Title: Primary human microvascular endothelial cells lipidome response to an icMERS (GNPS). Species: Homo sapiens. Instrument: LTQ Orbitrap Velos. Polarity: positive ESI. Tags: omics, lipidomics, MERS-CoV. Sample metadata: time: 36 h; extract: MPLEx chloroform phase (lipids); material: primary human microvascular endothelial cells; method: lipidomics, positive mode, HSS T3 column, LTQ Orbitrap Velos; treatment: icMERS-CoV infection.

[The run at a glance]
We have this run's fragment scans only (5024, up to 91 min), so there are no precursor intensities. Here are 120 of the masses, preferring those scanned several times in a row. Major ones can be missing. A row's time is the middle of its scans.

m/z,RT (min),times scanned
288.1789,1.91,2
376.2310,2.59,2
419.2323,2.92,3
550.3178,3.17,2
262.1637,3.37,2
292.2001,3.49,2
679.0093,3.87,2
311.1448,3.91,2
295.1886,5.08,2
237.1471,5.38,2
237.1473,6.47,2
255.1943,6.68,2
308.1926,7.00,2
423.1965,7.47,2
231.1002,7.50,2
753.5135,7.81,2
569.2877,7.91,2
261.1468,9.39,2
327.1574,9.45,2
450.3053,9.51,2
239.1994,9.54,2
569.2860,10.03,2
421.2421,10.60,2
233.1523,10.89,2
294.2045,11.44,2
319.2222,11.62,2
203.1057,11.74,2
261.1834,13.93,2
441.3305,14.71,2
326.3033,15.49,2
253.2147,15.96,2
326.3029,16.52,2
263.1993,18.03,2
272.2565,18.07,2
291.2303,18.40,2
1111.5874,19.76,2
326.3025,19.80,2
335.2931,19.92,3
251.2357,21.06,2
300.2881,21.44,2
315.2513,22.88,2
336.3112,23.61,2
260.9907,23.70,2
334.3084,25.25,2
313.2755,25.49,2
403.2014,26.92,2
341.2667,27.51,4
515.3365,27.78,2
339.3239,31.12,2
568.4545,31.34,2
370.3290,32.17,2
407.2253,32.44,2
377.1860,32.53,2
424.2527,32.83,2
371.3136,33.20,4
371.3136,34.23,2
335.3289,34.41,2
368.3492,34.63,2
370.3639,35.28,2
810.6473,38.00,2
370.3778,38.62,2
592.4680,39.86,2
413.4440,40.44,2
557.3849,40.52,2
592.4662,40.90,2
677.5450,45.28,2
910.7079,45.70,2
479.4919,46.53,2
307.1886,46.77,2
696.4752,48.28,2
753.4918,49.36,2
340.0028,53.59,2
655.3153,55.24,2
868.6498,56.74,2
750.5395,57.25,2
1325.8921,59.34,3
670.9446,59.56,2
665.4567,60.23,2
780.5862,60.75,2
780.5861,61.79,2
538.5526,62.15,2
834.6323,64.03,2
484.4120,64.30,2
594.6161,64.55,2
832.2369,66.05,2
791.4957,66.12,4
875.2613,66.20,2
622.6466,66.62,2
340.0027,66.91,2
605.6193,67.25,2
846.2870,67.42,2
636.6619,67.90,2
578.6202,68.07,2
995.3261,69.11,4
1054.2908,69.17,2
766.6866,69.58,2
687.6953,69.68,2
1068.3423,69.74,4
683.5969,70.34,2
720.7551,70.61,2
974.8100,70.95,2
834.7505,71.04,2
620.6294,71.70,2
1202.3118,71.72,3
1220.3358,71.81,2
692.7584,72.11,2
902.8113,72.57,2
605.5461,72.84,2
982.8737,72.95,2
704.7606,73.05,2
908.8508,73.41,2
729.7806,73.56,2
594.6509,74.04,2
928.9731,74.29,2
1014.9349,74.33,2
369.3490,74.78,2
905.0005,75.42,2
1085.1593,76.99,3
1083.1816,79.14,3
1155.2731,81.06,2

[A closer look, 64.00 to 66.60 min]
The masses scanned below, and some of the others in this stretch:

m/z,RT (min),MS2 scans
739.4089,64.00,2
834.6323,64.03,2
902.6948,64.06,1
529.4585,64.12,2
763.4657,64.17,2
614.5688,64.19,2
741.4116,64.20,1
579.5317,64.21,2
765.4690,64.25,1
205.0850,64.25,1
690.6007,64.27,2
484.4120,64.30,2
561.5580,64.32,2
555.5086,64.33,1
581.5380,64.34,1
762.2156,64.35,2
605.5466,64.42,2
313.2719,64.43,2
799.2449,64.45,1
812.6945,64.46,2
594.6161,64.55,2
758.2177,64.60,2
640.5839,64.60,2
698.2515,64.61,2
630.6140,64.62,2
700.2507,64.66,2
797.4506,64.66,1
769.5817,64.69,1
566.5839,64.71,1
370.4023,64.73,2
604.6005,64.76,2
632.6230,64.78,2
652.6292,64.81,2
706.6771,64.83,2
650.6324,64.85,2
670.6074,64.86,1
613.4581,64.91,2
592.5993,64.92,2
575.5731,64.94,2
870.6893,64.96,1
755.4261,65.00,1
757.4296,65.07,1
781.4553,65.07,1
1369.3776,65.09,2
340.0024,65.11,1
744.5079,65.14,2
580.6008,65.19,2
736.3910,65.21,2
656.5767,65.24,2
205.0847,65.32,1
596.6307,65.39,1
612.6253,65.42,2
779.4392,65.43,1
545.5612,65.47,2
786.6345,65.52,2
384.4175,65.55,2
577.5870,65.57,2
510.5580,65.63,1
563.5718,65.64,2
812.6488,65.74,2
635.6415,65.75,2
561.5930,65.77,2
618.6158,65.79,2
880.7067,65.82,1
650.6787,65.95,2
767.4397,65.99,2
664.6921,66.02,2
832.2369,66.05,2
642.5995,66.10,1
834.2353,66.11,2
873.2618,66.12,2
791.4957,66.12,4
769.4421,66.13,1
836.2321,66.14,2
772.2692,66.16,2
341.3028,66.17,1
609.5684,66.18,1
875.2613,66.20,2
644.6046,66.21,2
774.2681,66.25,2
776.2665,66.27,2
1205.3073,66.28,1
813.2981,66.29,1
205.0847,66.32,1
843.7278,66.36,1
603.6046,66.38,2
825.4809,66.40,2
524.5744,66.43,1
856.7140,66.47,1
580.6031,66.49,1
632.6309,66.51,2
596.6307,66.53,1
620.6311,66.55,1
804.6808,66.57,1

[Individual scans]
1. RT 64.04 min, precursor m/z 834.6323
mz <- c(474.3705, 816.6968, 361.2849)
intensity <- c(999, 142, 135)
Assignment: Tentative composition C49H89NO7P+.
Assigned peaks:
  361.2849 = C20H42O3P+
  474.3705 = C26H53NO4P+

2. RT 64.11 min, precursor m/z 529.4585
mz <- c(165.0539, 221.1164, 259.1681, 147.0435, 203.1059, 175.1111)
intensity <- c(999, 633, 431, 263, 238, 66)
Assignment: [M+H]+ of C35H60O3; a weak lead is CCCCCCCCCCCCCCCCCCOC(=O)C=Cc1cc(C(C)(C)C)c(O)c(C(C)(C)C)c1 or something close to it. Class: Fatty Acyls.
Assigned peaks:
  147.0435 = C9H7O2+
  165.0539 = C9H9O3+
  175.1111 = C12H15O+
  203.1059 = C13H15O2+
  221.1164 = C13H17O3+
  259.1681 = C17H23O2+

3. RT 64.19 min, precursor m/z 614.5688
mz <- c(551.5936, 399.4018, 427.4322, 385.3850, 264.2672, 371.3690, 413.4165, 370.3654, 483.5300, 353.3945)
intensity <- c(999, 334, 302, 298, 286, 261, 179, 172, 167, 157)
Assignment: Tentative composition C37H76NO5+. A better scan would help confirm this.

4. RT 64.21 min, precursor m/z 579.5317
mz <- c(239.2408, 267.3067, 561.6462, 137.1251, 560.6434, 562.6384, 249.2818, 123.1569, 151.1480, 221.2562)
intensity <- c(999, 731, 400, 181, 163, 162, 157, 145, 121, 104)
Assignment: The ion is C37H71O4+. A better scan would help confirm this.

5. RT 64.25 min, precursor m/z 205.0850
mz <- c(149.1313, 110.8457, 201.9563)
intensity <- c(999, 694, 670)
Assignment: Tentative composition C12H13O3+.

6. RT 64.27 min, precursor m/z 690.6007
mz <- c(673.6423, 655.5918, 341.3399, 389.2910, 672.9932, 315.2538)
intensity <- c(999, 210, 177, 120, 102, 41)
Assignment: Likely inorganic or metal-containing ion.

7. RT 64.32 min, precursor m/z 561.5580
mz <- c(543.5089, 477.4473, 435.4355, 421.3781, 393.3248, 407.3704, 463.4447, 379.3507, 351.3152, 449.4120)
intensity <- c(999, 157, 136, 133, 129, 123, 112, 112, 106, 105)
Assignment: Tentative composition C38H73O2+. A better scan would help confirm this. Much of the strong signal is not assigned to this ion.

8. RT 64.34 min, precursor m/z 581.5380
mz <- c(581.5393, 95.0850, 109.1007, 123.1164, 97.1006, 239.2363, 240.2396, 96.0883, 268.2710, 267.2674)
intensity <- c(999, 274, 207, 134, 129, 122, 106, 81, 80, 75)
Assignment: Tentative composition C37H71O4+. What was isolated is the M+2 isotope of that ion.

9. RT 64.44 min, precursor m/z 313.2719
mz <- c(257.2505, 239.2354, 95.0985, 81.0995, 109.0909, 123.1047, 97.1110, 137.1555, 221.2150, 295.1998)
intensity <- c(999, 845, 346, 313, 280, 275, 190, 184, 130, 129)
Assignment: Tentative composition C19H37O3+.

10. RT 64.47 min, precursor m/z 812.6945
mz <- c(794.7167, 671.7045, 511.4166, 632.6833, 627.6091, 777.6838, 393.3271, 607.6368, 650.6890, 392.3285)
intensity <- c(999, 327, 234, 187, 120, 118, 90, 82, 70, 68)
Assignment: The ion is C48H94NO8+. A better scan would help confirm this.

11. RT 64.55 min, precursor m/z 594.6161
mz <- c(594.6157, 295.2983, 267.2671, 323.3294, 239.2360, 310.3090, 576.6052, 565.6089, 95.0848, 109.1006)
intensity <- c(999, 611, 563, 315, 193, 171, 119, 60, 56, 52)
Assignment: Tentative composition C39H80NO2+. A better scan would help confirm this.
Assigned peaks:
  95.0848 = C7H11+
  109.1006 = C8H13+
  239.2360 = C16H31O+
  267.2671 = C18H35O+
  295.2983 = C20H39O+
  310.3090 = C20H40NO+
  323.3294 = C22H43O+
  576.6052 = C39H78NO+ (loss of H2O)
  594.6157 = C39H80NO2+ precursor

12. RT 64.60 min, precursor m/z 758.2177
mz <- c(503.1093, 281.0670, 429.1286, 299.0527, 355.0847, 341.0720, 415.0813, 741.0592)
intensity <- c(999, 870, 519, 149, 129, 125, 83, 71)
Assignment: Likely siloxane background ion. A better scan would help confirm this.

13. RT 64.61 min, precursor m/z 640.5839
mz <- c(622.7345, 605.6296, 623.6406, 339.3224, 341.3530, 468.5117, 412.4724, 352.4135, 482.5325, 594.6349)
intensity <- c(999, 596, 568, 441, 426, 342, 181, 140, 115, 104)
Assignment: Tentative composition C39H78NO5+. Much of the strong signal is not assigned to this ion.

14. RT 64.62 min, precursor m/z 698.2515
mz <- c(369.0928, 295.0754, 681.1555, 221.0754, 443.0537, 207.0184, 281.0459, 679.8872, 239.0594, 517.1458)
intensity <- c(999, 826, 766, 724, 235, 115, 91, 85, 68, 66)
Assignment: Likely siloxane background ion. A better scan would help confirm this.

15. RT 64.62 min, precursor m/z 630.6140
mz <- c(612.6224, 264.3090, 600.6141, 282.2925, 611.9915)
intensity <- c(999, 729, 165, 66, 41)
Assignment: The ion is C42H80NO2+. A better scan would help confirm this. Much of the strong signal is not assigned to this ion.

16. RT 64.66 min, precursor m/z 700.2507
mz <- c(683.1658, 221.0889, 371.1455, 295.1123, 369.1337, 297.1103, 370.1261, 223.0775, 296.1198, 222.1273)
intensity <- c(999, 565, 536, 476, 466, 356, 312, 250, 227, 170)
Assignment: Likely siloxane background ion. A better scan would help confirm this.

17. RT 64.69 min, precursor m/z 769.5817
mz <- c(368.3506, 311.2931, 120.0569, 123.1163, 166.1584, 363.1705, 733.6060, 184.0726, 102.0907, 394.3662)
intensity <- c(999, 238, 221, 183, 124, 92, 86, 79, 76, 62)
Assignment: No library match. No confident formula. Low-mass fragments fit 166.1584 C11H20N+, 123.1163 C9H15+, 102.0907 C5H12NO+.

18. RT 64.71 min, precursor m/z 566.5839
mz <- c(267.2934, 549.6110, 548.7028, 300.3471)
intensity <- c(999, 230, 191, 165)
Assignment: Tentative composition C37H76NO2+. A better scan would help confirm this.

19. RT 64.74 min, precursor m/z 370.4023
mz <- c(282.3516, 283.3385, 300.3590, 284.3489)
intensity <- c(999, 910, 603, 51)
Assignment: The ion is C24H52NO+. A better scan would help confirm this.

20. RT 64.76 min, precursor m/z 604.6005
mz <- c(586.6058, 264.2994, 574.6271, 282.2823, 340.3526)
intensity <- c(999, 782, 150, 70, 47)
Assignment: The ion is C40H78NO2+. A better scan would help confirm this. Much of the strong signal is not assigned to this ion.

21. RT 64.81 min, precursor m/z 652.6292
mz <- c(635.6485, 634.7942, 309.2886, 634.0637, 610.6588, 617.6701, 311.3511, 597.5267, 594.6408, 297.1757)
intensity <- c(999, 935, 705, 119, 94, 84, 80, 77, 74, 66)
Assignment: Likely inorganic or metal-containing ion.

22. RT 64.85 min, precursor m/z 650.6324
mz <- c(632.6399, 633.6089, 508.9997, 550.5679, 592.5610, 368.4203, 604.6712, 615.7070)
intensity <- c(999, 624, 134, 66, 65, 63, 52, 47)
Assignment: Likely inorganic or metal-containing ion.

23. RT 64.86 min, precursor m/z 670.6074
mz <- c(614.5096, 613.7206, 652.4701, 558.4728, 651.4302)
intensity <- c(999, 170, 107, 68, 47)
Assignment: Likely inorganic or metal-containing ion.

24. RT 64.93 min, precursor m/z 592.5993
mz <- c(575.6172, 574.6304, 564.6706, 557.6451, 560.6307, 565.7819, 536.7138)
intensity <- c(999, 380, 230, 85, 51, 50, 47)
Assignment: Likely inorganic or metal-containing ion.

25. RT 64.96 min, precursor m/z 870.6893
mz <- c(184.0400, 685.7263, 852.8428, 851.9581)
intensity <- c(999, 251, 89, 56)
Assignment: Tentative composition C50H97NO8P+. A better scan would help confirm this.

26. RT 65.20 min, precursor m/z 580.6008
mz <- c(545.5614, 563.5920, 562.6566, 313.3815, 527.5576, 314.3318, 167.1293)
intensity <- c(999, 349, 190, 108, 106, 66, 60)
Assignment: Tentative composition C38H78NO2+. A better scan would help confirm this.
Assigned peaks:
  545.5614 = C38H73O+ (loss of H2O + NH3)

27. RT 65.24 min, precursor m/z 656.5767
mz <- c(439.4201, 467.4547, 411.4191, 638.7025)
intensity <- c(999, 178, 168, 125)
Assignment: Tentative composition C39H78NO6+. A better scan would help confirm this.

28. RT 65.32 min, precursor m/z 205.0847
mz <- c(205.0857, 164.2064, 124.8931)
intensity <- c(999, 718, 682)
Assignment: Tentative composition C12H13O3+. A better scan would help confirm this.

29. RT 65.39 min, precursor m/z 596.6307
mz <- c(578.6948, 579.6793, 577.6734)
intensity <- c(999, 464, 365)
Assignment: Tentative composition C39H82NO2+.

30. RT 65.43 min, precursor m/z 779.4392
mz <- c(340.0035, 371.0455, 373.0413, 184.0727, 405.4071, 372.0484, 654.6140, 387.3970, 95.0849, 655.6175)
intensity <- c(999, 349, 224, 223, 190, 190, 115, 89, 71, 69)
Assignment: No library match. No confident formula. Low-mass fragments fit 95.0849 C7H11+.

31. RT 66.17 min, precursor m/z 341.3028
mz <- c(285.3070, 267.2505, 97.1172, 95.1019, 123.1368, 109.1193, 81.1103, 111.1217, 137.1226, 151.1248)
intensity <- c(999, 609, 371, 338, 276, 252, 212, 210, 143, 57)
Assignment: Tentative composition C21H41O3+. A better scan would help confirm this.

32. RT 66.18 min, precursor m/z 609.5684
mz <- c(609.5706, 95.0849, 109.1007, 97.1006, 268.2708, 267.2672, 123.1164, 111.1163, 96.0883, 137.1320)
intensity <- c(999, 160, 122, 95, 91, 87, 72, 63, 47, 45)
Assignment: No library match. Formula candidates: C41H73N2O+ 0.11. Low-mass fragments fit 137.1320 C10H17+, 123.1164 C9H15+, 111.1163 C8H15+, 109.1007 C8H13+, 97.1006 C7H13+, 95.0849 C7H11+.

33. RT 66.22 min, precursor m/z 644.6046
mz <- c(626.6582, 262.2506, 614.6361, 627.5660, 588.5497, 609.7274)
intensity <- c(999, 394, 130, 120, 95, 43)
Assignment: Likely inorganic or metal-containing ion.

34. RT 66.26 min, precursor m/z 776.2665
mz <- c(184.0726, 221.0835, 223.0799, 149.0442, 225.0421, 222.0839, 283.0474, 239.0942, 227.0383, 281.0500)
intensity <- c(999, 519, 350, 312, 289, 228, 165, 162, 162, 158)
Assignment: Likely siloxane background ion. A better scan would help confirm this.

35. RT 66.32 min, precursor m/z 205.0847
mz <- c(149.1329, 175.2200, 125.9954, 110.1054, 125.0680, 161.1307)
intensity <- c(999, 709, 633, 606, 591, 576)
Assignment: Tentative composition C12H13O3+. A better scan would help confirm this.

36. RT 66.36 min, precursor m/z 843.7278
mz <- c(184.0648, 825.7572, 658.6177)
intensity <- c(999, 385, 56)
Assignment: Likely the lipid SM 44:1;O2 (C49H99N2O6P, [M+H]+). A better scan would help confirm this.

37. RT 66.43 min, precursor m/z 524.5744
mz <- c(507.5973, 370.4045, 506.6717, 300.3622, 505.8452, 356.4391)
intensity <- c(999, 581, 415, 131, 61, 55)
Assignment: Tentative composition C35H74NO+. A better scan would help confirm this.

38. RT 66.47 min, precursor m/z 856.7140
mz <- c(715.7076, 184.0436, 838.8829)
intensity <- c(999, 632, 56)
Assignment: Tentative composition C50H99NO7P+. A better scan would help confirm this.
Assigned peaks:
  715.7076 = C45H96O3P+

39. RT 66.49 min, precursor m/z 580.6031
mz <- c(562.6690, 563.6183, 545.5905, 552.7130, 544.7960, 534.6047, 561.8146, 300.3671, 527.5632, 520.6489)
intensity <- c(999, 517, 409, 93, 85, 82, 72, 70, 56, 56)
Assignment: Likely inorganic or metal-containing ion.

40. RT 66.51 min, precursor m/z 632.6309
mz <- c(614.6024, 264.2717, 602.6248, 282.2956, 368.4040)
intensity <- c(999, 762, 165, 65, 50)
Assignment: The ion is C42H82NO2+. A better scan would help confirm this.

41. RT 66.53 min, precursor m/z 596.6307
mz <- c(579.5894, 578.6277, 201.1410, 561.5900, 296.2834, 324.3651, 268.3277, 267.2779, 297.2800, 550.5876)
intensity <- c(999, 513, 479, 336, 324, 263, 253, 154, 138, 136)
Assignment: Tentative composition C39H82NO2+.

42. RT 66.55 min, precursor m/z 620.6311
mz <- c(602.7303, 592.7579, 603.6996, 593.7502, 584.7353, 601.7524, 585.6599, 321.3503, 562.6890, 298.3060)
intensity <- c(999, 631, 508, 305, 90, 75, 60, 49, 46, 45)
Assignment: Likely inorganic or metal-containing ion. A better scan would help confirm this.

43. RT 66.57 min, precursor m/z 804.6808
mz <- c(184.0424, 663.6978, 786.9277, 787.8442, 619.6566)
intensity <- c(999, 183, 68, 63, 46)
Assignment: Tentative composition C46H95NO7P+. A better scan would help confirm this.
Assigned peaks:
  663.6978 = C45H91O2+

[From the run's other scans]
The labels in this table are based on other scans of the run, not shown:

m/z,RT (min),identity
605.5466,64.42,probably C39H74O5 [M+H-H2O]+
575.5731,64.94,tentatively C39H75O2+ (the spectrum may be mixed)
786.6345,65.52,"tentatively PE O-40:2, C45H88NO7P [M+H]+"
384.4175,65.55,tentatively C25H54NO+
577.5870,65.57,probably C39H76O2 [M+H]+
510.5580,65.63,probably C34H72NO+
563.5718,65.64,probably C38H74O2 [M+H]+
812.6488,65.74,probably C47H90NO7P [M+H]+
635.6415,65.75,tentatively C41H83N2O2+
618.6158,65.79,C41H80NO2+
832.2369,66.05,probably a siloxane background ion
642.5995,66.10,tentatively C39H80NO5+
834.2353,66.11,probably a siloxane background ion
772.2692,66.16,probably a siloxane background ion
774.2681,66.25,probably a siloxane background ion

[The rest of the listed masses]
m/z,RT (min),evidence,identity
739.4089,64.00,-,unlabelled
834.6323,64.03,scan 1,tentatively C49H89NO7P+
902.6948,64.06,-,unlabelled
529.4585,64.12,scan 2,"tentatively CCCCCCCCCCCCCCCCCCOC(=O)C=Cc1cc(C(C)(C)C)c(O)c(C(C)(C)C)c1 or an isomer, C35H60O3 [M+H]+, usually a lab contaminant"
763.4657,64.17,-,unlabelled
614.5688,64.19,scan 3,tentatively C37H76NO5+
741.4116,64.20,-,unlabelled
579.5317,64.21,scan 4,probably C37H71O4+
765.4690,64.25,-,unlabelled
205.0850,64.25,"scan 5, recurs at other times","tentatively C12H13O3+ (perhaps background, or a peak's tail)"
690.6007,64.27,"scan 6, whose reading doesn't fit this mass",unlabelled
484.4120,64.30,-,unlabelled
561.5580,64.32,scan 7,tentatively C38H73O2+ (the spectrum may be mixed)
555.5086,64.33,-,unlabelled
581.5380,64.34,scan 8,perhaps an isotope peak of C37H71O4+
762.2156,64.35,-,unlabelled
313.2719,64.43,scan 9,tentatively C19H37O3+
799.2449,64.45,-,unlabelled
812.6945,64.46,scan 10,probably C48H94NO8+
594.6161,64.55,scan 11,tentatively C39H80NO2+
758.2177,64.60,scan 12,probably a siloxane background ion
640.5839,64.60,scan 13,tentatively C39H78NO5+ (the spectrum may be mixed)
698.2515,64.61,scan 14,probably a siloxane background ion
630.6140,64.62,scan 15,probably C42H80NO2+ (the spectrum may be mixed)
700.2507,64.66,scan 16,probably a siloxane background ion
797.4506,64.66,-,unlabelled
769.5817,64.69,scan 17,unlabelled
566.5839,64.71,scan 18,tentatively C37H76NO2+
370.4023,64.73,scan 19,probably C24H52NO+
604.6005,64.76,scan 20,probably C40H78NO2+ (the spectrum may be mixed)
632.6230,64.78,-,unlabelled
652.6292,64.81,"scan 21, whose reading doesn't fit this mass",unlabelled
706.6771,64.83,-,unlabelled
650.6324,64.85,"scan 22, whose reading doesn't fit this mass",unlabelled
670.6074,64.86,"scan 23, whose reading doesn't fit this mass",unlabelled
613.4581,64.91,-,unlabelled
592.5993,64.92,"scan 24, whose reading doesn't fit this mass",unlabelled
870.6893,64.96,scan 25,tentatively C50H97NO8P+
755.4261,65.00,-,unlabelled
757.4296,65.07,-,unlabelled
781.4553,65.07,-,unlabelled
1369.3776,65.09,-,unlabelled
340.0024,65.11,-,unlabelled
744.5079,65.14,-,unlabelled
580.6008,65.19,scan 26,tentatively C38H78NO2+
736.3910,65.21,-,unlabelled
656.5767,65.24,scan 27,tentatively C39H78NO6+
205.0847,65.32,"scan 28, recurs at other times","tentatively C12H13O3+ (perhaps background, or a peak's tail)"
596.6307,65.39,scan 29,tentatively C39H82NO2+
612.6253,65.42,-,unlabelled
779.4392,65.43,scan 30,unlabelled
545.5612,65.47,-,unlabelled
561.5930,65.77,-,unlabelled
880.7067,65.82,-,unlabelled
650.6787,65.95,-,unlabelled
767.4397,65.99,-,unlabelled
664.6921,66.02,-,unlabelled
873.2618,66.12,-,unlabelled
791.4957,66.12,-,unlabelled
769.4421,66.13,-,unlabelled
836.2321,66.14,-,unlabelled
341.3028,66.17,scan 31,tentatively C21H41O3+
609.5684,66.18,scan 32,unlabelled
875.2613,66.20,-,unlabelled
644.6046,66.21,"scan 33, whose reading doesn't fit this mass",unlabelled
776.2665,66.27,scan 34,probably a siloxane background ion
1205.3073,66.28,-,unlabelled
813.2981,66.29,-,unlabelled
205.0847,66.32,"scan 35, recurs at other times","tentatively C12H13O3+ (perhaps background, or a peak's tail)"
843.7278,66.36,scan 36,"likely SM 44:1;O2, C49H99N2O6P [M+H]+"
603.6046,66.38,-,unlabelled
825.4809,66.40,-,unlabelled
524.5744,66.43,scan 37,tentatively C35H74NO+
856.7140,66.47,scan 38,tentatively C50H99NO7P+
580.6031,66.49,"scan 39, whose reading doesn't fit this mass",unlabelled
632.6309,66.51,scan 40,probably C42H82NO2+
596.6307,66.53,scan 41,tentatively C39H82NO2+
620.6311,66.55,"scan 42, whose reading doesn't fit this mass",unlabelled
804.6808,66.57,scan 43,tentatively C46H95NO7P+